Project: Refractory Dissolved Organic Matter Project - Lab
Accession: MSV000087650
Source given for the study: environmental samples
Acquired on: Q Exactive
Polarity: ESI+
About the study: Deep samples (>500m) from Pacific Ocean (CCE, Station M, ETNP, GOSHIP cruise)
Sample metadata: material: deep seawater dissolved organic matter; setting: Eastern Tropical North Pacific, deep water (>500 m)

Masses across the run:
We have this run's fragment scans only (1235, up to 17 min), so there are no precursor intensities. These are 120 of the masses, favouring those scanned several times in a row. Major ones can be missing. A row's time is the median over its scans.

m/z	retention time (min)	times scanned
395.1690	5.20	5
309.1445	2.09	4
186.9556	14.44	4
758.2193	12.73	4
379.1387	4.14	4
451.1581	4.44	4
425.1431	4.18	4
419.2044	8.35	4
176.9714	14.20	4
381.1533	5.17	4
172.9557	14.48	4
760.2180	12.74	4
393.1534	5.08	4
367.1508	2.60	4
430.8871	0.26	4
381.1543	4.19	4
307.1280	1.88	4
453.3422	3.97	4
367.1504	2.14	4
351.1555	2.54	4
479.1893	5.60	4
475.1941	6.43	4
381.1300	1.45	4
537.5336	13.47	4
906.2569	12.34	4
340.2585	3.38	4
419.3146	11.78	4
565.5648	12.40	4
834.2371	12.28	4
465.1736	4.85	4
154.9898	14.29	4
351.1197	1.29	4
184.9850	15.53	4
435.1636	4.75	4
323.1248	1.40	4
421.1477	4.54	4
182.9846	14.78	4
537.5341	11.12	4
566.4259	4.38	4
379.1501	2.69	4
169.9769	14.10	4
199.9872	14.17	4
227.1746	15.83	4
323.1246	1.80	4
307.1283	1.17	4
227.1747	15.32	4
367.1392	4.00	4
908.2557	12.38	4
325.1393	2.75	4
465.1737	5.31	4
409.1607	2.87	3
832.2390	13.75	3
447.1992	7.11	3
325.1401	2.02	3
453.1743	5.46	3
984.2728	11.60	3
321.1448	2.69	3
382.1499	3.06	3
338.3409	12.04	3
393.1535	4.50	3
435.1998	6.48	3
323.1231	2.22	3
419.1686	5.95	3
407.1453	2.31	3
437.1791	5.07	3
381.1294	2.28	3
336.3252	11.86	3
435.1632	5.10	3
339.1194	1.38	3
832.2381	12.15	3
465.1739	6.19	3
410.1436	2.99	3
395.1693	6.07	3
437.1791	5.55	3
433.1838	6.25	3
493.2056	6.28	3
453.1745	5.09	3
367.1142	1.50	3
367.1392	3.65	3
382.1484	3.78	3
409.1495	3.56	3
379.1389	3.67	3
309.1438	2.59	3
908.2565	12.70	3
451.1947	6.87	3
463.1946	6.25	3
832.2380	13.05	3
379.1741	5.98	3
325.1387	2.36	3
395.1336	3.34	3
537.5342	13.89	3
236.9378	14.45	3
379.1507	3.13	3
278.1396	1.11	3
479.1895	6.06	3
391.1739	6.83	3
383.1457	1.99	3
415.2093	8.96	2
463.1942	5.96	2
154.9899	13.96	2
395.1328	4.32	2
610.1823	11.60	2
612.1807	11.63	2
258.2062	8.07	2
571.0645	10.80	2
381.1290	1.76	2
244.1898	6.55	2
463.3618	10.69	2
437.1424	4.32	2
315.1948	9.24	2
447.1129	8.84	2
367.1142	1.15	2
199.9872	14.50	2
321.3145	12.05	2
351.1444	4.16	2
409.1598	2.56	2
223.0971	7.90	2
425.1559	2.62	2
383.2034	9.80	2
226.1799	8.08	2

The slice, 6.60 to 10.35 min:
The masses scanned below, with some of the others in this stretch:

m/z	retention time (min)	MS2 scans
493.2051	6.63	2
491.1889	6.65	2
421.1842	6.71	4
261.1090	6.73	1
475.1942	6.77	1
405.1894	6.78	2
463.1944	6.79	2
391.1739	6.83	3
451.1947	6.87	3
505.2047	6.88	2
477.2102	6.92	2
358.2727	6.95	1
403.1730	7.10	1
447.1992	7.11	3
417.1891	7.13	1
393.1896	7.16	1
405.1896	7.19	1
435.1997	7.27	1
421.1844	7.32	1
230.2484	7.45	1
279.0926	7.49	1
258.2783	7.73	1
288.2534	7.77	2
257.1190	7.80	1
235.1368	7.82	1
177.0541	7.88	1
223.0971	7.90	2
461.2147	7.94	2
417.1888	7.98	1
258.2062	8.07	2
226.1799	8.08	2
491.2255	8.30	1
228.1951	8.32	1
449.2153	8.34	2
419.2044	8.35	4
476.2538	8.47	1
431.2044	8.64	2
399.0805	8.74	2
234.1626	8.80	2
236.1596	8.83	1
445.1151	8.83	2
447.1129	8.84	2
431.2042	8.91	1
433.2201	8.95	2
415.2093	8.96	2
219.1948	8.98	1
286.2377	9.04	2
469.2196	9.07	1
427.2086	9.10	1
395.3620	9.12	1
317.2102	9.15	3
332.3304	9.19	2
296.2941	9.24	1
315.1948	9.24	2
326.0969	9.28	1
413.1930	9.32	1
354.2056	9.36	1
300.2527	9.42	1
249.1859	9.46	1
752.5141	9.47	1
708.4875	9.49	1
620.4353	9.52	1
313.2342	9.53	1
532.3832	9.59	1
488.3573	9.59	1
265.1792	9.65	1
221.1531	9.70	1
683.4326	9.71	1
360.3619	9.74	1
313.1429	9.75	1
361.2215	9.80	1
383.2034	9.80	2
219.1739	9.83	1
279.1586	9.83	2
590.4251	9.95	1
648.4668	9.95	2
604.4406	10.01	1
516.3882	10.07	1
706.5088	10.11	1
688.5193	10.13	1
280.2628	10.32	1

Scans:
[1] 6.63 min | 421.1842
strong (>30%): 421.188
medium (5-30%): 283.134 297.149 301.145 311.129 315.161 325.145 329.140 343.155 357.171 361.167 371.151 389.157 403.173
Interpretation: Mass differences fit H2O to 403.173, CH4O to 389.157.

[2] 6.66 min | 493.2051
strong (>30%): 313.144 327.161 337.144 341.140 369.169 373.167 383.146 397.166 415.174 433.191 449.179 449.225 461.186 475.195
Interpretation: Ion formula probably C25H33O10+. A better scan would help confirm this.

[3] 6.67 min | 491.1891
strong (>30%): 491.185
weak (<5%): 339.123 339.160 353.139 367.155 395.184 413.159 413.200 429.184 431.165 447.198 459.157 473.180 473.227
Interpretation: Ion formula probably C23H32NaO10+. A better scan would help confirm this.

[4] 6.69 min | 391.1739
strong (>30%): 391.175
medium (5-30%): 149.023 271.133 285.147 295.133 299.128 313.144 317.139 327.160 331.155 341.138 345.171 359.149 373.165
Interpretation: C21H27O7+; most likely C21H26O7 as [M+H]+. No structure assigned.
Possible structures for C21H26O7 [M+H]+ (probability): COC1=CC(O)C2CC3OC(=O)CC4C(C)=C(OC)C(=O)C(C2(C)C1=O)C34C, p=8%; Salvinorin B, COC(=O)C1CC(O)C(=O)C2C1(C)CCC1C(=O)OC(c3ccoc3)CC12C, p=6%; something else, p=86%
Peak formulas, by exact mass: m/z 391.175 precursor; m/z 341.138 C20H21O5+; m/z 295.133 C19H19O3+; m/z 285.147 C18H21O3+; m/z 271.133 C17H19O3+; m/z 149.023 C8H5O3+

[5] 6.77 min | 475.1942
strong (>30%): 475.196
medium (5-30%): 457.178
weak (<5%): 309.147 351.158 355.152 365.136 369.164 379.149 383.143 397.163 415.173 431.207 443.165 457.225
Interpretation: Ion formula probably C25H31O9+. A better scan would help confirm this.
Peak formulas, by exact mass: m/z 475.196 precursor; m/z 415.173 C23H27O7+ (C2H4O2 lost); m/z 397.163 C23H25O6+ (C2H6O3 lost); m/z 365.136 C22H21O5+; m/z 355.152 C21H23O5+; m/z 351.158 C22H23O4+; m/z 309.147 C20H21O3+

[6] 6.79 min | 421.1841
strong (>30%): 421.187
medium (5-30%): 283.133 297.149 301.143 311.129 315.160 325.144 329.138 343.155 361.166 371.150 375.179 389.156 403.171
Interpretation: Mass differences fit H2O to 403.171, CH4O to 389.156, CH2O2 to 375.179. Ranked ion formulas (unconfirmed): C21H26N4NaO4+, score 0.10.

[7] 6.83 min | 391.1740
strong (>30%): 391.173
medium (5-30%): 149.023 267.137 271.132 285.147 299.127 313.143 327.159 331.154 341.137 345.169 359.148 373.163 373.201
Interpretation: The ion is C21H27O7+.
Peak formulas, by exact mass: m/z 391.173 precursor; m/z 373.163 C21H25O6+ (H2O lost); m/z 359.148 C20H23O6+ (CH4O lost); m/z 345.169 C20H25O5+ (CH2O2 lost); m/z 341.137 C20H21O5+; m/z 331.154 C19H23O5+ (C2H4O2 lost); m/z 327.159 C20H23O4+ (CH2O2 + H2O lost); m/z 313.143 C19H21O4+ (C2H6O3 lost); m/z 299.127 C18H19O4+ (C3H8O3 lost); m/z 285.147 C18H21O3+; m/z 271.132 C17H19O3+; m/z 267.137 C18H19O2+; m/z 149.023 C8H5O3+

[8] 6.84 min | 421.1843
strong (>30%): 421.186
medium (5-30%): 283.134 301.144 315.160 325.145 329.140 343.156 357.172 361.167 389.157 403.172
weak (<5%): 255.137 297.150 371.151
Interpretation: The ion is C22H29O8+. A better scan would help confirm this.

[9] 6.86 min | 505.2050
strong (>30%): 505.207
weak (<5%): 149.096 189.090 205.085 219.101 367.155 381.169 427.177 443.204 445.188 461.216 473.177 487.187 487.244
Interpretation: Ion formula probably C26H33O10+. A better scan would help confirm this.
Peak formulas, by exact mass: m/z 505.207 precursor; m/z 473.177 C25H29O9+ (CH4O lost); m/z 461.216 C25H33O8+ (CO2 lost); m/z 443.204 C25H31O7+ (CH2O3 lost); m/z 381.169 C23H25O5+; m/z 219.101 C13H15O3+; m/z 205.085 C12H13O3+; m/z 189.090 C12H13O2+; m/z 149.096 C10H13O+

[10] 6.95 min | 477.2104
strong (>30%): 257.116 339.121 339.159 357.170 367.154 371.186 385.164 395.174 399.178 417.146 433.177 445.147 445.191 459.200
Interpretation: Ion formula probably C25H33O9+.
Peak formulas, by exact mass: m/z 459.200 C25H31O8+ (H2O lost); m/z 399.178 C23H27O6+ (C2H6O3 lost); m/z 385.164 C22H25O6+ (C3H8O3 lost); m/z 257.116 C16H17O3+

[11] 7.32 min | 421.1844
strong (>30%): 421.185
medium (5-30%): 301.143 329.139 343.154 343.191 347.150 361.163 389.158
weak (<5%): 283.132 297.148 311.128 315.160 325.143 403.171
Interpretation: C22H29O8+; most likely C22H28O8 as [M+H]+. No structure assigned.
Peak formulas, by exact mass: m/z 421.185 precursor; m/z 389.158 C21H25O7+ (CH4O lost); m/z 361.163 C20H25O6+ (C2H4O2 lost); m/z 325.143 C20H21O4+; m/z 301.143 C18H21O4+; m/z 297.148 C19H21O3+; m/z 283.132 C18H19O3+

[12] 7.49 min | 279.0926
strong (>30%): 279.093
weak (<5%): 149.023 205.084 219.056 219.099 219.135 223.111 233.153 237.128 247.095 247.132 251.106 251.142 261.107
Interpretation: Ion formula probably C18H16OP+. The call may need more than this one scan.

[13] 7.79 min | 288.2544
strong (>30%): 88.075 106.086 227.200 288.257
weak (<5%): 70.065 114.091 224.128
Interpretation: Fragments with one fitting formula: 106.086 C4H12NO2+, 88.075 C4H10NO+.

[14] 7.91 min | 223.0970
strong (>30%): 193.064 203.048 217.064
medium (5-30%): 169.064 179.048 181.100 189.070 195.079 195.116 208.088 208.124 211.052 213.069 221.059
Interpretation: Ion formula probably C12H15O4+. A better scan would help confirm this.

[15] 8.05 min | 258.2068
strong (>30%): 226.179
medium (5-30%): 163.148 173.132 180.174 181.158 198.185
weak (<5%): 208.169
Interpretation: C14H28NO3+; most likely C14H27NO3 as [M+H]+. No structure assigned. Class: Fatty Acyls.
Possible structures for C14H27NO3 [M+H]+ (probability): COC(=O)CCCCCCCCCCCC(N)=O (in silico), p=9%; 14-amino-14-oxotetradecanoic acid, NC(=O)CCCCCCCCCCCCC(=O)O (in silico), p=3%; something else, p=88%
Peak formulas, by exact mass: m/z 226.179 C13H24NO2+ (CH4O lost); m/z 208.169 C13H22NO+; m/z 198.185 C12H24NO+ (C2H4O2 lost); m/z 181.158 C12H21O+ (C2H7NO2 lost); m/z 180.174 C12H22N+ (C2H6O3 lost); m/z 173.132 C13H17+; m/z 163.148 C12H19+

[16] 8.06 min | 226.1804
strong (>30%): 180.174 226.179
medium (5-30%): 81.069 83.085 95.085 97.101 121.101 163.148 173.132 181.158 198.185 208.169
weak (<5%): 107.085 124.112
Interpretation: The ion is C13H24NO2+.
Peak formulas, by exact mass: m/z 226.179 precursor; m/z 208.169 C13H22NO+ (H2O lost); m/z 198.185 C12H24NO+ (CO lost); m/z 181.158 C12H21O+ (CH3NO lost); m/z 180.174 C12H22N+ (CH2O2 lost); m/z 173.132 C13H17+ (2 H2O + NH3 lost); m/z 163.148 C12H19+ (CH5NO2 lost); m/z 124.112 C8H14N+; m/z 121.101 C9H13+; m/z 107.085 C8H11+; m/z 97.101 C7H13+; m/z 95.085 C7H11+; m/z 83.085 C6H11+; m/z 81.069 C6H9+

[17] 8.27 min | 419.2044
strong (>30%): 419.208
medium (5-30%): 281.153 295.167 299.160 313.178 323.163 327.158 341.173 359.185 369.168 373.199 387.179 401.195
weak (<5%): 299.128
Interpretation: Mass differences fit CH2O2 to 373.199. Ranked ion formulas (unconfirmed): C23H31O7+, score 0.77. Top candidate: [M+H]+ of C23H30O7. Assuming C23H31O7+: peaks explained: 401.195 C23H29O6+, 387.179 C22H27O6+, 373.199 C22H29O5+, 369.168 C22H25O5+, 359.185 C21H27O5+, 341.173 C21H25O4+, 327.158 C20H23O4+, 323.163 C21H23O3+, 313.178 C20H25O3+, 295.167 C20H23O2+, 281.153 C19H21O2+.

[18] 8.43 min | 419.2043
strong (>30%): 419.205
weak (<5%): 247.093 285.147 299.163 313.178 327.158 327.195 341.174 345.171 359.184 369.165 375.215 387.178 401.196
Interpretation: Ion formula probably C23H31O7+. A better scan would help confirm this.
Possible structures for C23H30O7 [M+H]+ (probability): Picrasin B acetate, COC1=C(C)C2CC(=O)OC3CC4C(C)CC(OC(C)=O)C(=O)C4(C)C(C1=O)C32C, p=12%; something else, p=88%
Peak formulas, by exact mass: m/z 419.205 precursor; m/z 387.178 C22H27O6+ (CH4O lost); m/z 375.215 C22H31O5+ (CO2 lost); m/z 359.184 C21H27O5+ (C2H4O2 lost); m/z 341.174 C21H25O4+ (C2H6O3 lost); m/z 327.195 C21H27O3+ (C2H4O4 lost); m/z 327.158 C20H23O4+ (C3H8O3 lost); m/z 313.178 C20H25O3+; m/z 299.163 C19H23O3+; m/z 285.147 C18H21O3+

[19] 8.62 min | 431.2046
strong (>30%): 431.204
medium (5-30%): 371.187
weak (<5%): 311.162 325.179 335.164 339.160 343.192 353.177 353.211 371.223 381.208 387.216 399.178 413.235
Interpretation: Ion formula probably C24H31O7+. A better scan would help confirm this.

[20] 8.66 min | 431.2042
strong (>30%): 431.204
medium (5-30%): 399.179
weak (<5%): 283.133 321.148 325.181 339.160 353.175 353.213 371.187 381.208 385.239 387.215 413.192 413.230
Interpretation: Ion formula probably C24H31O7+. A better scan would help confirm this.

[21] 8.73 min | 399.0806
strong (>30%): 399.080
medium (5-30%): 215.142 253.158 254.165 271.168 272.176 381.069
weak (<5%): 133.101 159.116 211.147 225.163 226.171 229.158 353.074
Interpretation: Mass differences fit H2O to 381.069, CH2O2 to 353.074. Fragments with one fitting formula: 159.116 C12H15+, 133.101 C10H13+.

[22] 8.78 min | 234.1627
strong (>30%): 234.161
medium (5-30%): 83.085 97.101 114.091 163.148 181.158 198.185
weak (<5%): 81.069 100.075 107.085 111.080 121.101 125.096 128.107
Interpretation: Ion formula probably C12H25ClNO+.
Peak formulas, by exact mass: m/z 234.161 precursor; m/z 198.185 C12H24NO+ (HCl lost); m/z 128.107 C7H14NO+; m/z 125.096 C8H13O+; m/z 121.101 C9H13+; m/z 114.091 C6H12NO+; m/z 111.080 C7H11O+; m/z 107.085 C8H11+; m/z 100.075 C5H10NO+; m/z 97.101 C7H13+; m/z 83.085 C6H11+; m/z 81.069 C6H9+

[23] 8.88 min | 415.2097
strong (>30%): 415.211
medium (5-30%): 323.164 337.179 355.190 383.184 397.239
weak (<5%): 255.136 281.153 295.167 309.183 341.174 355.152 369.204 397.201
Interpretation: Ion formula probably C24H31O6+. A better scan would help confirm this.
Peak formulas, by exact mass: m/z 415.211 precursor; m/z 397.201 C24H29O5+ (H2O lost); m/z 383.184 C23H27O5+ (CH4O lost); m/z 369.204 C23H29O4+ (CH2O2 lost); m/z 355.190 C22H27O4+ (C2H4O2 lost); m/z 355.152 C21H23O5+ (C3H8O lost); m/z 341.174 C21H25O4+ (C3H6O2 lost); m/z 337.179 C22H25O3+ (C2H6O3 lost); m/z 323.164 C21H23O3+ (C3H8O3 lost); m/z 309.183 C21H25O2+; m/z 295.167 C20H23O2+; m/z 281.153 C19H21O2+; m/z 255.136 C17H19O2+

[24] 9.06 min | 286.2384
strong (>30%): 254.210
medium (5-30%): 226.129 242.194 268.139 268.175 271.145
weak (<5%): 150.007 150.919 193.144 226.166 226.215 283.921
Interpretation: The ion is C16H32NO3+. A better scan would help confirm this.
Peak formulas, by exact mass: m/z 254.210 C15H28NO2+ (CH4O lost)

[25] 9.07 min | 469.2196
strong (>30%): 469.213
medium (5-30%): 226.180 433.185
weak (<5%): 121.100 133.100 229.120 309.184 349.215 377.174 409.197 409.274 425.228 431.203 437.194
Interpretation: Mass differences fit CO2 to 425.228, C2H4O2 to 409.197. Fragments with one fitting formula: 133.100 C10H13+, 121.100 C9H13+.

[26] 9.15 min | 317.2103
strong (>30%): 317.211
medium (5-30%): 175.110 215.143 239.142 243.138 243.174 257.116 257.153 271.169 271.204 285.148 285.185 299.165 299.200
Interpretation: The ion is C20H29O3+.
Peak formulas, by exact mass: m/z 317.211 precursor; m/z 299.200 C20H27O2+ (H2O lost); m/z 271.204 C19H27O+ (CH2O2 lost); m/z 271.169 C18H23O2+ (C2H6O lost); m/z 257.153 C17H21O2+ (C3H8O lost); m/z 243.174 C17H23O+ (C3H6O2 lost); m/z 243.138 C16H19O2+ (C4H10O lost); m/z 239.142 C17H19O+; m/z 215.143 C15H19O+; m/z 175.110 C12H15O+

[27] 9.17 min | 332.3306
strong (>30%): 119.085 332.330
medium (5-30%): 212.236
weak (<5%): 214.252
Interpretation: [M]+ of C23H42N; probably dodecyl-[(4-ethylphenyl)methyl]-dimethylazanium, CCCCCCCCCCCC[N+](C)(C)Cc1ccc(CC)cc1 or a near isomer. Class: Benzene and substituted derivatives.
Peak formulas, by exact mass: m/z 332.330 precursor; m/z 214.252 C14H32N+; m/z 212.236 C14H30N+; m/z 119.085 C9H11+

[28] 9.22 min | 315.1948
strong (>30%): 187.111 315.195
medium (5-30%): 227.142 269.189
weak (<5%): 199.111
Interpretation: [M+H]+ of 1,4a-dimethyl-9-oxo-7-propan-2-yl-3,4,10,10a-tetrahydro-2H-phenanthrene-1-carboxylic acid (C20H26O3); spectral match. CC(C)c1ccc2c(c1)C(=O)CC1C(C)(C(=O)O)CCCC21C.
Peak formulas, by exact mass: m/z 315.195 precursor; m/z 269.189 C19H25O+ (CH2O2 lost); m/z 227.142 C16H19O+ (C4H8O2 lost); m/z 199.111 C14H15O+; m/z 187.111 C13H15O+

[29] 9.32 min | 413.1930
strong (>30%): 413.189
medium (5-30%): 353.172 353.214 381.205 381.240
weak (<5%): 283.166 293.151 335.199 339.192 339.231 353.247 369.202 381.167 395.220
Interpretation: Mass differences fit CH4O to 381.167, CO2 to 369.202, C2H2O3 to 339.192.

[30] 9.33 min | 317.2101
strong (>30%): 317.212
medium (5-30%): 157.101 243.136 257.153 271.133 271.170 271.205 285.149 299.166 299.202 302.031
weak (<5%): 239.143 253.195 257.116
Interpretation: Mass differences fit CH2O2 to 271.205. Fragments with one fitting formula: 157.101 C12H13+.

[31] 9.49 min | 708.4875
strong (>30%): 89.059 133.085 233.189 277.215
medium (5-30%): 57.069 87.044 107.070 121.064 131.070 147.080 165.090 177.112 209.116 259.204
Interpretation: Tentatively Octoxynol-11, CC(C)(C)CC(C)(C)c1ccc(OCCOCCOCCOCCOCCOCCOCCOCCOCCOCCOCCO)cc1 (C36H66O12, [M+NH4]+).
Possible structures for C36H66O12 [M+NH4]+ (probability): Octoxynol-11, CC(C)(C)CC(C)(C)c1ccc(OCCOCCOCCOCCOCCOCCOCCOCCOCCOCCOCCO)cc1, p=57%; CCCCCCCCc1ccc(OCCOCCOCCOCCOCCOCCOCCOCCOCCOCCOCCO)cc1, p=8%; something else, p=35%
Peak formulas, by exact mass: m/z 277.215 C18H29O2+; m/z 259.204 C18H27O+; m/z 233.189 C16H25O+; m/z 209.116 C12H17O3+; m/z 177.112 C8H17O4+; m/z 165.090 C10H13O2+; m/z 147.080 C10H11O+; m/z 133.085 C6H13O3+; m/z 131.070 C6H11O3+; m/z 121.064 C8H9O+; m/z 107.070 C4H11O3+; m/z 89.059 C4H9O2+; m/z 87.044 C4H7O2+; m/z 57.069 C4H9+

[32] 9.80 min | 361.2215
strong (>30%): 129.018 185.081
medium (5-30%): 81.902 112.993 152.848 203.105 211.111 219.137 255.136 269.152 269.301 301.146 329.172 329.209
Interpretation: Likely Tributyl citrate, CCCCOC(=O)CC(O)(CC(=O)OCCCC)C(=O)OCCCC (C18H32O7, [M+H]+). A better scan would help confirm this.
Possible structures for C18H32O7 [M+H]+ (probability): Tributyl citrate, CCCCOC(=O)CC(O)(CC(=O)OCCCC)C(=O)OCCCC, p=81%; tris(2-methylpropyl) 2-hydroxypropane-1,2,3-tricarboxylate, CC(C)COC(=O)CC(O)(CC(=O)OCC(C)C)C(=O)OCC(C)C, p=4%; something else, p=15%
Peak formulas, by exact mass: m/z 185.081 C9H13O4+; m/z 129.018 C5H5O4+

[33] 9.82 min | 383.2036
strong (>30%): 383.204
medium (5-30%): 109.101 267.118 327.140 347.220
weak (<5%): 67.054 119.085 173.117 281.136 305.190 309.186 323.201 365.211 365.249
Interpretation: Elutes with scan 32, and the two masses fit one molecule, C18H32O7, as [M+H]+ there and [M+Na]+ here. Tentatively Tributyl citrate, CCCCOC(=O)CC(O)(CC(=O)OCCCC)C(=O)OCCCC (C18H32O7, [M+Na]+).

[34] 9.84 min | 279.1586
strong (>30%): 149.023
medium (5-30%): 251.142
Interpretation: Tentatively Dibutyl phthalate, CCCCOC(=O)c1ccccc1C(=O)OCCCC or a related isomer (C16H22O4, [M+H]+). Class: Benzene and substituted derivatives.
Peak formulas, by exact mass: m/z 149.023 C8H5O3+

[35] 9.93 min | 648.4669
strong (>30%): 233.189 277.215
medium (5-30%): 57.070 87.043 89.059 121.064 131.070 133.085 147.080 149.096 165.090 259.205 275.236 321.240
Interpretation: C34H66NO10+; most likely C34H62O10 as [M+NH4]+. No structure assigned.
Peak formulas, by exact mass: m/z 321.240 C20H33O3+; m/z 277.215 C18H29O2+; m/z 275.236 C19H31O+; m/z 259.205 C18H27O+; m/z 233.189 C16H25O+; m/z 165.090 C10H13O2+; m/z 149.096 C10H13O+; m/z 147.080 C10H11O+; m/z 131.070 C6H11O3+; m/z 121.064 C8H9O+; m/z 87.043 C4H7O2+; m/z 57.070 C4H9+

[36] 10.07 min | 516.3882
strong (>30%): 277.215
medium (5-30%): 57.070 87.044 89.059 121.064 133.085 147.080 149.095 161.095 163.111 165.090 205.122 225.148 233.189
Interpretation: C28H54NO7+; most likely C28H50O7 as [M+NH4]+. No structure assigned.
Possible structures for C28H50O7 [M+NH4]+ (probability): CCOCCOCCOCCOCCOCCOCCOc1ccc(C(C)(C)CC(C)(C)C)cc1 (in silico), p=7%; CCCCCCCCCCc1ccc(OCCOCCOCCOCCOCCOCCO)cc1, p=4%; something else, p=89%
Peak formulas, by exact mass: m/z 277.215 C18H29O2+; m/z 233.189 C16H25O+; m/z 225.148 C13H21O3+; m/z 205.122 C13H17O2+; m/z 165.090 C10H13O2+; m/z 163.111 C11H15O+; m/z 161.095 C11H13O+; m/z 149.095 C10H13O+; m/z 147.080 C10H11O+; m/z 121.064 C8H9O+; m/z 87.044 C4H7O2+; m/z 57.070 C4H9+

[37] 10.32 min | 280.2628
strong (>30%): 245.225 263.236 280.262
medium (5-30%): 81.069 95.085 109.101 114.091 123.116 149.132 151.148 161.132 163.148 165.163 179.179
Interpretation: Tentatively the lipid FA 18:2 amide (C18H33NO, [M+H]+).
Peak formulas, by exact mass: m/z 280.262 precursor; m/z 263.236 C18H31O+ (NH3 lost); m/z 245.225 C18H29+ (H2O + NH3 lost); m/z 179.179 C13H23+; m/z 165.163 C12H21+; m/z 163.148 C12H19+; m/z 151.148 C11H19+; m/z 149.132 C11H17+; m/z 123.116 C9H15+; m/z 114.091 C6H12NO+; m/z 109.101 C8H13+; m/z 95.085 C7H11+; m/z 81.069 C6H9+

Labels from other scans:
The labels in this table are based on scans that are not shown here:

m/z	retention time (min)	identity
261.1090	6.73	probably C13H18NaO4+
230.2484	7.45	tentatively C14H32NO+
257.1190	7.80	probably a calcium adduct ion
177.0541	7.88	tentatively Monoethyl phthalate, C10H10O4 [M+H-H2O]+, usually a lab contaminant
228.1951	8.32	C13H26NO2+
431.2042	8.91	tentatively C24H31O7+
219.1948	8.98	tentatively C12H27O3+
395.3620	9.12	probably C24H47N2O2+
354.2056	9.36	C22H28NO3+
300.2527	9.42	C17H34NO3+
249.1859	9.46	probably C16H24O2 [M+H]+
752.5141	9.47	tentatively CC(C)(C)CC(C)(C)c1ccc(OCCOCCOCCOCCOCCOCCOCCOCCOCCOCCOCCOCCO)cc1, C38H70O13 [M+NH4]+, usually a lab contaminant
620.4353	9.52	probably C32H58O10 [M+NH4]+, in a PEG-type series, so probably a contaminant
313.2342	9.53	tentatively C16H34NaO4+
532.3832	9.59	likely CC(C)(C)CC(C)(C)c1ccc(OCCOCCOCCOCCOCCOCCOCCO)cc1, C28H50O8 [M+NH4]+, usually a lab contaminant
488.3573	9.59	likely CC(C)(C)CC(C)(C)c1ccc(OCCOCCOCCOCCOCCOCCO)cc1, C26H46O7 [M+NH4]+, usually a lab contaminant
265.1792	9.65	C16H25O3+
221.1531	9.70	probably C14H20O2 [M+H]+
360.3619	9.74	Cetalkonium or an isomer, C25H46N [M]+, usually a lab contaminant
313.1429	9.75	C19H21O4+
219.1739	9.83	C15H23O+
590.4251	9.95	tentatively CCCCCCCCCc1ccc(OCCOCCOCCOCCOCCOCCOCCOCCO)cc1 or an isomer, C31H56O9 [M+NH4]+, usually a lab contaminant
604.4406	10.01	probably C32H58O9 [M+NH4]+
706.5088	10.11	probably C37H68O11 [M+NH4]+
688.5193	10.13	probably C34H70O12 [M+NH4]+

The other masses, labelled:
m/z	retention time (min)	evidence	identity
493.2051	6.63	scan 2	tentatively C25H33O10+
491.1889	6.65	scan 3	tentatively C23H32NaO10+
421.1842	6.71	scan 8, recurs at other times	probably C22H29O8+ (perhaps background, or a peak's tail)
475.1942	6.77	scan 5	tentatively C25H31O9+
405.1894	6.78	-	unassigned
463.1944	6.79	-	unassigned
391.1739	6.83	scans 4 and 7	probably C21H26O7 [M+H]+
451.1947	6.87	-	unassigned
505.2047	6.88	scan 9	tentatively C26H33O10+
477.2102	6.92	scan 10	tentatively C25H33O9+
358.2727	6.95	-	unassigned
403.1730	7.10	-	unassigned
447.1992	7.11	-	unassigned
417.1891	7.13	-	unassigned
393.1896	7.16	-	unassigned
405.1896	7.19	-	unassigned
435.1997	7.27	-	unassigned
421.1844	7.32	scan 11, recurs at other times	probably C22H28O8 [M+H]+ (perhaps background, or a peak's tail)
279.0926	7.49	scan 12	tentatively C18H16OP+
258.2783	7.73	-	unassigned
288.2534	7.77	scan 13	unassigned
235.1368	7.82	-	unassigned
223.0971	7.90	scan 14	tentatively C12H15O4+
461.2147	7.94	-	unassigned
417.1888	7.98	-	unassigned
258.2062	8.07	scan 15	probably C14H27NO3 [M+H]+
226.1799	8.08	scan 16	C13H24NO2+
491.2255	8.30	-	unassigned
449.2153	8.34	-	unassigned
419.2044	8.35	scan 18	tentatively C23H31O7+
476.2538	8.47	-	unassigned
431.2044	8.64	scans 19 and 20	tentatively C24H31O7+
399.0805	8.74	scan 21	unassigned
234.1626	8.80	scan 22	tentatively C12H25ClNO+
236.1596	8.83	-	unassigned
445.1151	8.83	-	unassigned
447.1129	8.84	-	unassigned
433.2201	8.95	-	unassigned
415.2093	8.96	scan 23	tentatively C24H31O6+
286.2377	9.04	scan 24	probably C16H32NO3+
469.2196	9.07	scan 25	unassigned
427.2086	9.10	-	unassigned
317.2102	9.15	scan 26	C20H29O3+
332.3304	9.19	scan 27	likely dodecyl-[(4-ethylphenyl)methyl]-dimethylazanium or an isomer, C23H42N [M]+, usually a lab contaminant
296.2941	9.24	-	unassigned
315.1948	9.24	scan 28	putatively 1,4a-dimethyl-9-oxo-7-propan-2-yl-3,4,10,10a-tetrahydro-2H-phenanthrene-1-carboxylic acid, C20H26O3 [M+H]+
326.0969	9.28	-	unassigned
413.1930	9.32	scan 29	unassigned
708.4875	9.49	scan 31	tentatively Octoxynol-11, C36H66O12 [M+NH4]+, usually a lab contaminant
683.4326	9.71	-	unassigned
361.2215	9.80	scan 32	likely Tributyl citrate, C18H32O7 [M+H]+, usually a lab contaminant
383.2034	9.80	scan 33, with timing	probably [M+Na]+ of the molecule that gives 361.2215 (likely Tributyl citrate), usually a lab contaminant
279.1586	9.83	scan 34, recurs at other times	tentatively Dibutyl phthalate or an isomer, C16H22O4 [M+H]+, usually a lab contaminant (perhaps background, or a peak's tail)
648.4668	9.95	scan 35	probably C34H62O10 [M+NH4]+
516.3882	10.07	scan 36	probably C28H50O7 [M+NH4]+
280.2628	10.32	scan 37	tentatively FA 18:2 amide, C18H33NO [M+H]+

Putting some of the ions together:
- At 9.80 min, 2 masses probably come from one molecule, likely Tributyl citrate (C18H32O7), usually a lab contaminant: 361.2215 [M+H]+ and 383.2034 [M+Na]+.